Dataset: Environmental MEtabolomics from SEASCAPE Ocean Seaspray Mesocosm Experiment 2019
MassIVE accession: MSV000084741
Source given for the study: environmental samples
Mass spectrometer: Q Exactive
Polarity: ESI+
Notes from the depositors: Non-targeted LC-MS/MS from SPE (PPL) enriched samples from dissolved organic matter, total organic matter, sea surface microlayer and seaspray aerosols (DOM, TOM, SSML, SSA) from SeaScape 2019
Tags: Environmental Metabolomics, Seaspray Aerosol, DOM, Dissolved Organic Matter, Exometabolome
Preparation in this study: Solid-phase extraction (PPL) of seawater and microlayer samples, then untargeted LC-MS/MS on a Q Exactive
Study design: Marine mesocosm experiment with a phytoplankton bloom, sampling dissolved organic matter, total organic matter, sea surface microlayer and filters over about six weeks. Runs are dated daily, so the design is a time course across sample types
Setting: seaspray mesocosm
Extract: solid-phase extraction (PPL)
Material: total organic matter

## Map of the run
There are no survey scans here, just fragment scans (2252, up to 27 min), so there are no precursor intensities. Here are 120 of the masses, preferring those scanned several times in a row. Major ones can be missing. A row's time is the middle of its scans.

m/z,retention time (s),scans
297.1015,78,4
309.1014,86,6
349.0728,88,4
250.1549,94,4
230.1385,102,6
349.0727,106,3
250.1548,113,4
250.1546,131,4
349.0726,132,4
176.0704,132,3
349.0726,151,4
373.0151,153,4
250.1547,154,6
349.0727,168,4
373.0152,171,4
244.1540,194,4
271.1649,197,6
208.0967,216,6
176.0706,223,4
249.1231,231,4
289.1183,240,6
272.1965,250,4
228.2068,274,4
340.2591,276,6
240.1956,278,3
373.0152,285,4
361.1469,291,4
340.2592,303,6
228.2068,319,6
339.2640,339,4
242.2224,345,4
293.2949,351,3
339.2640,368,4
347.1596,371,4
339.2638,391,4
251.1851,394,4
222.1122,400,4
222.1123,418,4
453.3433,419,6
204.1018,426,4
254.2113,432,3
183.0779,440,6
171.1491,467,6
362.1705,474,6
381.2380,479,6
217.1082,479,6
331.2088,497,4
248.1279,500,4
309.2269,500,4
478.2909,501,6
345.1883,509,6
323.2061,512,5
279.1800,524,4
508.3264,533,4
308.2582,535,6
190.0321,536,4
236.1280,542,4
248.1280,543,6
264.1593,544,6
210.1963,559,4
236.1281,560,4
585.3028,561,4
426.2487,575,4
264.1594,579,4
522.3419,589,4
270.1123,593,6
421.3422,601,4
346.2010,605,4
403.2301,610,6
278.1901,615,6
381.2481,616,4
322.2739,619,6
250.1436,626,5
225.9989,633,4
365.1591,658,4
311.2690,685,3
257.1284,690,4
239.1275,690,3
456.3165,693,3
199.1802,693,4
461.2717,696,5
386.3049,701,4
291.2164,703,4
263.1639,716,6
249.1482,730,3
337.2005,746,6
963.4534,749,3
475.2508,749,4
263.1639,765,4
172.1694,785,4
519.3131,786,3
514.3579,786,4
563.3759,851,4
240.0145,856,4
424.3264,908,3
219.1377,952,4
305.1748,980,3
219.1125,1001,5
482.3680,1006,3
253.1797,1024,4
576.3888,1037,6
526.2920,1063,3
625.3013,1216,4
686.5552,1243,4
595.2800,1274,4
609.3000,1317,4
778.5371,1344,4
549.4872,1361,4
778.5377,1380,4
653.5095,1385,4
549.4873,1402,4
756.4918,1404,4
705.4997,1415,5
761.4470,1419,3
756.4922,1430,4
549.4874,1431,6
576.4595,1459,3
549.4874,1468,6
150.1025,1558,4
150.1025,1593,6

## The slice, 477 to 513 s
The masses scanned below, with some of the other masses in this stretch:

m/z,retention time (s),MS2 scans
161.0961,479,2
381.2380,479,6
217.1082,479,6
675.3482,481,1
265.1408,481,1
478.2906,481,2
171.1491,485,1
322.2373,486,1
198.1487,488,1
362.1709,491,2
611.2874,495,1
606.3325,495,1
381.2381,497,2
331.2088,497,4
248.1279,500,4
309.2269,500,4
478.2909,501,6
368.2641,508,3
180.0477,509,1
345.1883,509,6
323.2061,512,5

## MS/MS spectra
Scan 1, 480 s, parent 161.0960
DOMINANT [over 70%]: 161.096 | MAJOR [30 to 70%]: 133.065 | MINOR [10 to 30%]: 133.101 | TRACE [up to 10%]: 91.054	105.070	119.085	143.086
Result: Composition C11H13O+; not identified further. (p = 1.00).
Peaks: m/z 161.096 C11H13O+ precursor; m/z 143.086 C11H11+; m/z 133.101 C10H13+; m/z 133.065 C9H9O+; m/z 119.085 C9H11+; m/z 105.070 C8H9+; m/z 91.054 C7H7+

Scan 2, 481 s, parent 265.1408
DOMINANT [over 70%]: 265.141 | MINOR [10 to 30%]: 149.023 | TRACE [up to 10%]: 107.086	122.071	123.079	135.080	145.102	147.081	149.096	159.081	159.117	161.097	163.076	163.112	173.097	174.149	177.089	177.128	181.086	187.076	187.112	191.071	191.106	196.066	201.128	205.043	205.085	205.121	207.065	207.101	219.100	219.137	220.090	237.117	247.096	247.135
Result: Best ion formula, uncertain: C13H22NaO4+. This spectrum alone may not be enough to confirm it.

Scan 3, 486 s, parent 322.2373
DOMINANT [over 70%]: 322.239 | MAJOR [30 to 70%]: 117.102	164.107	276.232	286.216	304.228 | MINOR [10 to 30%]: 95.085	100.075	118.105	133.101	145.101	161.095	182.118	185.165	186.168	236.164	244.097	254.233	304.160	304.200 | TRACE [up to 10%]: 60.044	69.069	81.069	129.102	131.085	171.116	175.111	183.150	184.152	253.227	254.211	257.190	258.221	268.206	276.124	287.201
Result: Composition C19H32NO3+; not identified further. (p = 1.00).
Peaks: m/z 322.239 C19H32NO3+ precursor; m/z 287.201 C19H27O2+; m/z 286.216 C19H28NO+; m/z 276.232 C18H30NO+; m/z 268.206 C19H26N+; m/z 258.221 C18H28N+; m/z 257.190 C18H25O+; m/z 254.211 C15H28NO2+; m/z 236.164 C14H22NO2+; m/z 182.118 C10H16NO2+; m/z 175.111 C12H15O+; m/z 171.116 C13H15+; m/z 164.107 C10H14NO+; m/z 161.095 C11H13O+; m/z 145.101 C11H13+; m/z 133.101 C10H13+; m/z 131.085 C10H11+; m/z 100.075 C5H10NO+; m/z 95.085 C7H11+; m/z 81.069 C6H9+; m/z 69.069 C5H9+; m/z 60.044 C2H6NO+

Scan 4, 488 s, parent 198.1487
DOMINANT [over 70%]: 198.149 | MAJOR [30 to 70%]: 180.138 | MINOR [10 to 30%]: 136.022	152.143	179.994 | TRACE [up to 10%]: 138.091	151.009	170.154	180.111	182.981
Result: Composition C11H20NO2+; not identified further. (p = 0.98).
Peaks: m/z 198.149 C11H20NO2+ precursor; m/z 180.138 C11H18NO+; m/z 170.154 C10H20NO+; m/z 152.143 C10H18N+; m/z 138.091 C8H12NO+

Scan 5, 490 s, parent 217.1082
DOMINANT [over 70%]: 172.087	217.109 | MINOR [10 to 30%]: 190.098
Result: Ion C11H13N4O+, likely [M+H]+ of C11H12N4O; structure open. (p = 0.95).
Peaks: m/z 217.109 C11H13N4O+ precursor; m/z 190.098 C10H12N3O+; m/z 172.087 C10H10N3+

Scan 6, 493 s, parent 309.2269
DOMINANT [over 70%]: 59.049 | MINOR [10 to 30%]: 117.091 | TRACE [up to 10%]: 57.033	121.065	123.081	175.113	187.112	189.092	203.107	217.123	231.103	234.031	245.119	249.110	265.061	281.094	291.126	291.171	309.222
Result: Ion C15H33O6+, likely [M+H]+ of C15H32O6; structure open. (p = 0.98). Likely class: Organooxygen compounds.
Peaks: m/z 123.081 C8H11O+; m/z 121.065 C8H9O+; m/z 117.091 C6H13O2+; m/z 59.049 C3H7O+; m/z 57.033 C3H5O+

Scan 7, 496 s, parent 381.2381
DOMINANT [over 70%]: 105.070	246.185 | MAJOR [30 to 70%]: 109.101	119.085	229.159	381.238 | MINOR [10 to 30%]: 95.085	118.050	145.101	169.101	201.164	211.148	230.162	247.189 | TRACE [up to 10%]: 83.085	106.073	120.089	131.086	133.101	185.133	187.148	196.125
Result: Ranked ion formulas (unconfirmed): C20H33N2O5+ 0.59. Top candidate: [M+H]+ of C20H32N2O5. Assuming C20H33N2O5+: peaks explained: 246.185 C16H24NO+, 229.159 C16H21O+, 201.164 C15H21+, 187.148 C14H19+, 185.133 C14H17+, 169.101 C13H13+, 145.101 C11H13+, 133.101 C10H13+, 131.086 C10H11+, 119.085 C9H11+, 118.050 C4H8NO3+, 109.101 C8H13+, 105.070 C8H9+, 95.085 C7H11+, 83.085 C6H11+. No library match.

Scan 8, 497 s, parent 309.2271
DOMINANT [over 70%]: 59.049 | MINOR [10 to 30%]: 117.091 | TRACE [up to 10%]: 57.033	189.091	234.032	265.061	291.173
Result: Ion C15H33O6+, likely [M+H]+ of C15H32O6; structure open. This scan alone may not settle the call. (p = 0.88).
Peaks: m/z 117.091 C6H13O2+; m/z 59.049 C3H7O+; m/z 57.033 C3H5O+

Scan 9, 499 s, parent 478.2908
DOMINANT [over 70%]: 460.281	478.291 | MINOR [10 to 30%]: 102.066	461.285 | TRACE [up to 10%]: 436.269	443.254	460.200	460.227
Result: Ion C25H40N3O6+, likely [M+H]+ of C25H39N3O6; structure open. (p = 0.87).
Peaks: m/z 478.291 C25H40N3O6+ precursor; m/z 460.281 C25H38N3O5+; m/z 443.254 C25H35N2O5+; m/z 436.269 C24H38NO6+; m/z 102.066 C3H8N3O+

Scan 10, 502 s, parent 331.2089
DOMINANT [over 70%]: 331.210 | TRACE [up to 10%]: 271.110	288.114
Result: Appears at about the same time as scan 6, and together they fit one molecule, C15H32O6, as [M+H]+ there and [M+Na]+ here. So this ion is probably C15H32NaO6+.

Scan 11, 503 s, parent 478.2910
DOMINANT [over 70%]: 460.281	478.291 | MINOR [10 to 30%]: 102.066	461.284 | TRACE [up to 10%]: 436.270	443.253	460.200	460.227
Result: Ion C25H40N3O6+, likely [M+H]+ of C25H39N3O6; structure open. (p = 0.87).
Peaks: m/z 478.291 C25H40N3O6+ precursor; m/z 460.281 C25H38N3O5+; m/z 443.253 C25H35N2O5+; m/z 436.270 C24H38NO6+; m/z 102.066 C3H8N3O+

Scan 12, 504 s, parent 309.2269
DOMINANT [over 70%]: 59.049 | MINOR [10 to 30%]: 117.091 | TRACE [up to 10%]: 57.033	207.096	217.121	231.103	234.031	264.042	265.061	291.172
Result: Tentatively PPG (5), CC(O)COC(C)COC(C)COC(C)COC(C)CO (C15H32O6, [M+H]+). (p = 0.52).
Chance of each structure for C15H32O6 [M+H]+: PPG (5), CC(O)COC(C)COC(C)COC(C)COC(C)CO (0.52); CC(O)COC(C)COCC(C)OCC(C)OCC(C)O (0.13); something else (0.35)
Peaks: m/z 117.091 C6H13O2+; m/z 59.049 C3H7O+; m/z 57.033 C3H5O+

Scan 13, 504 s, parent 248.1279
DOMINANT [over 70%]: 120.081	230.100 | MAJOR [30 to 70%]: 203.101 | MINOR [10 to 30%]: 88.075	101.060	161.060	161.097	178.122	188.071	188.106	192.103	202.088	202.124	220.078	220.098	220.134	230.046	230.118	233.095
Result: Ion C14H18NO3+, likely [M+H]+ of C14H17NO3; structure open.

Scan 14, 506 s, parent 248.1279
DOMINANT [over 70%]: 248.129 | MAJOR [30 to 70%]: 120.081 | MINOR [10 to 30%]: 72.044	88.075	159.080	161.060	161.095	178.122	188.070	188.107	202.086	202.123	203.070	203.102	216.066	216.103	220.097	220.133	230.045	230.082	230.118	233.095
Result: Ion C14H18NO3+, likely [M+H]+ of C14H17NO3; structure open. (p = 0.73).
Peaks: m/z 248.129 C14H18NO3+ precursor; m/z 230.118 C14H16NO2+; m/z 220.133 C13H18NO2+; m/z 220.097 C12H14NO3+; m/z 203.070 C12H11O3+; m/z 202.123 C13H16NO+; m/z 202.086 C12H12NO2+; m/z 188.107 C12H14NO+; m/z 188.070 C11H10NO2+; m/z 178.122 C11H16NO+; m/z 161.095 C11H13O+; m/z 161.060 C10H9O2+; m/z 159.080 C11H11O+; m/z 120.081 C8H10N+; m/z 88.075 C4H10NO+; m/z 72.044 C3H6NO+

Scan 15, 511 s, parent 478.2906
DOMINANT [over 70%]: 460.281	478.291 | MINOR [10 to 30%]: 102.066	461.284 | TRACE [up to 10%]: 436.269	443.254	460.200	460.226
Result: Ion C25H40N3O6+, likely [M+H]+ of C25H39N3O6; structure open. (p = 0.88).
Peaks: m/z 478.291 C25H40N3O6+ precursor; m/z 460.281 C25H38N3O5+; m/z 443.254 C25H35N2O5+; m/z 436.269 C24H38NO6+; m/z 102.066 C3H8N3O+

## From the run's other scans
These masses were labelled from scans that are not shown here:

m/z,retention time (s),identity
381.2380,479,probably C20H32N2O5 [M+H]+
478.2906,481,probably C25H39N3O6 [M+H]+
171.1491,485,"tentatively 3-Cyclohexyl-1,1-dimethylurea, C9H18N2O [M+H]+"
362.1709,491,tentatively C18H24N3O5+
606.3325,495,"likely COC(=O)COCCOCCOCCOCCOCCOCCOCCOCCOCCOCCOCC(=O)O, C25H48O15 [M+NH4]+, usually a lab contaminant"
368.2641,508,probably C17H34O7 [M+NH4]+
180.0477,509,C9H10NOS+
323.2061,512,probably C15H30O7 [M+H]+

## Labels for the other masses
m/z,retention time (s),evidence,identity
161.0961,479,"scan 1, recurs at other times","C11H13O+ (perhaps background, or a peak's tail)"
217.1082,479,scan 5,probably C11H12N4O [M+H]+
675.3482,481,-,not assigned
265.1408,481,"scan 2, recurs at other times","tentatively C13H22NaO4+ (perhaps background, or a peak's tail)"
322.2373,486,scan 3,C19H32NO3+
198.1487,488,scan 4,C11H20NO2+
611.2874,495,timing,"probably [M+Na]+ of the molecule that gives 606.3325 (C25H48O15), usually a lab contaminant"
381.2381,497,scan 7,not assigned
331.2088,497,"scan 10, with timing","probably [M+Na]+ of the molecule that gives 309.2269 (tentatively PPG (5)), usually a lab contaminant"
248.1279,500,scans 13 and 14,probably C14H17NO3 [M+H]+
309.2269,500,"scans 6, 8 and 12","tentatively PPG (5), C15H32O6 [M+H]+, usually a lab contaminant"
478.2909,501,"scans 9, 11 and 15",probably C25H39N3O6 [M+H]+
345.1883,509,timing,probably [M+Na]+ of the molecule that gives 323.2061 (C15H30O7)

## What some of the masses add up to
- At 495 s, 2 masses probably come from one molecule, likely COC(=O)COCCOCCOCCOCCOCCOCCOCCOCCOCCOCCOCC(=O)O (C25H48O15), usually a lab contaminant: 606.3325 [M+NH4]+ and 611.2874 [M+Na]+.
- At 500 s, 2 masses probably come from one molecule, tentatively PPG (5) (C15H32O6), usually a lab contaminant: 309.2269 [M+H]+ and 331.2088 [M+Na]+.
- At 512 s, 2 masses probably come from one molecule, C15H30O7: 323.2061 [M+H]+ and 345.1883 [M+Na]+.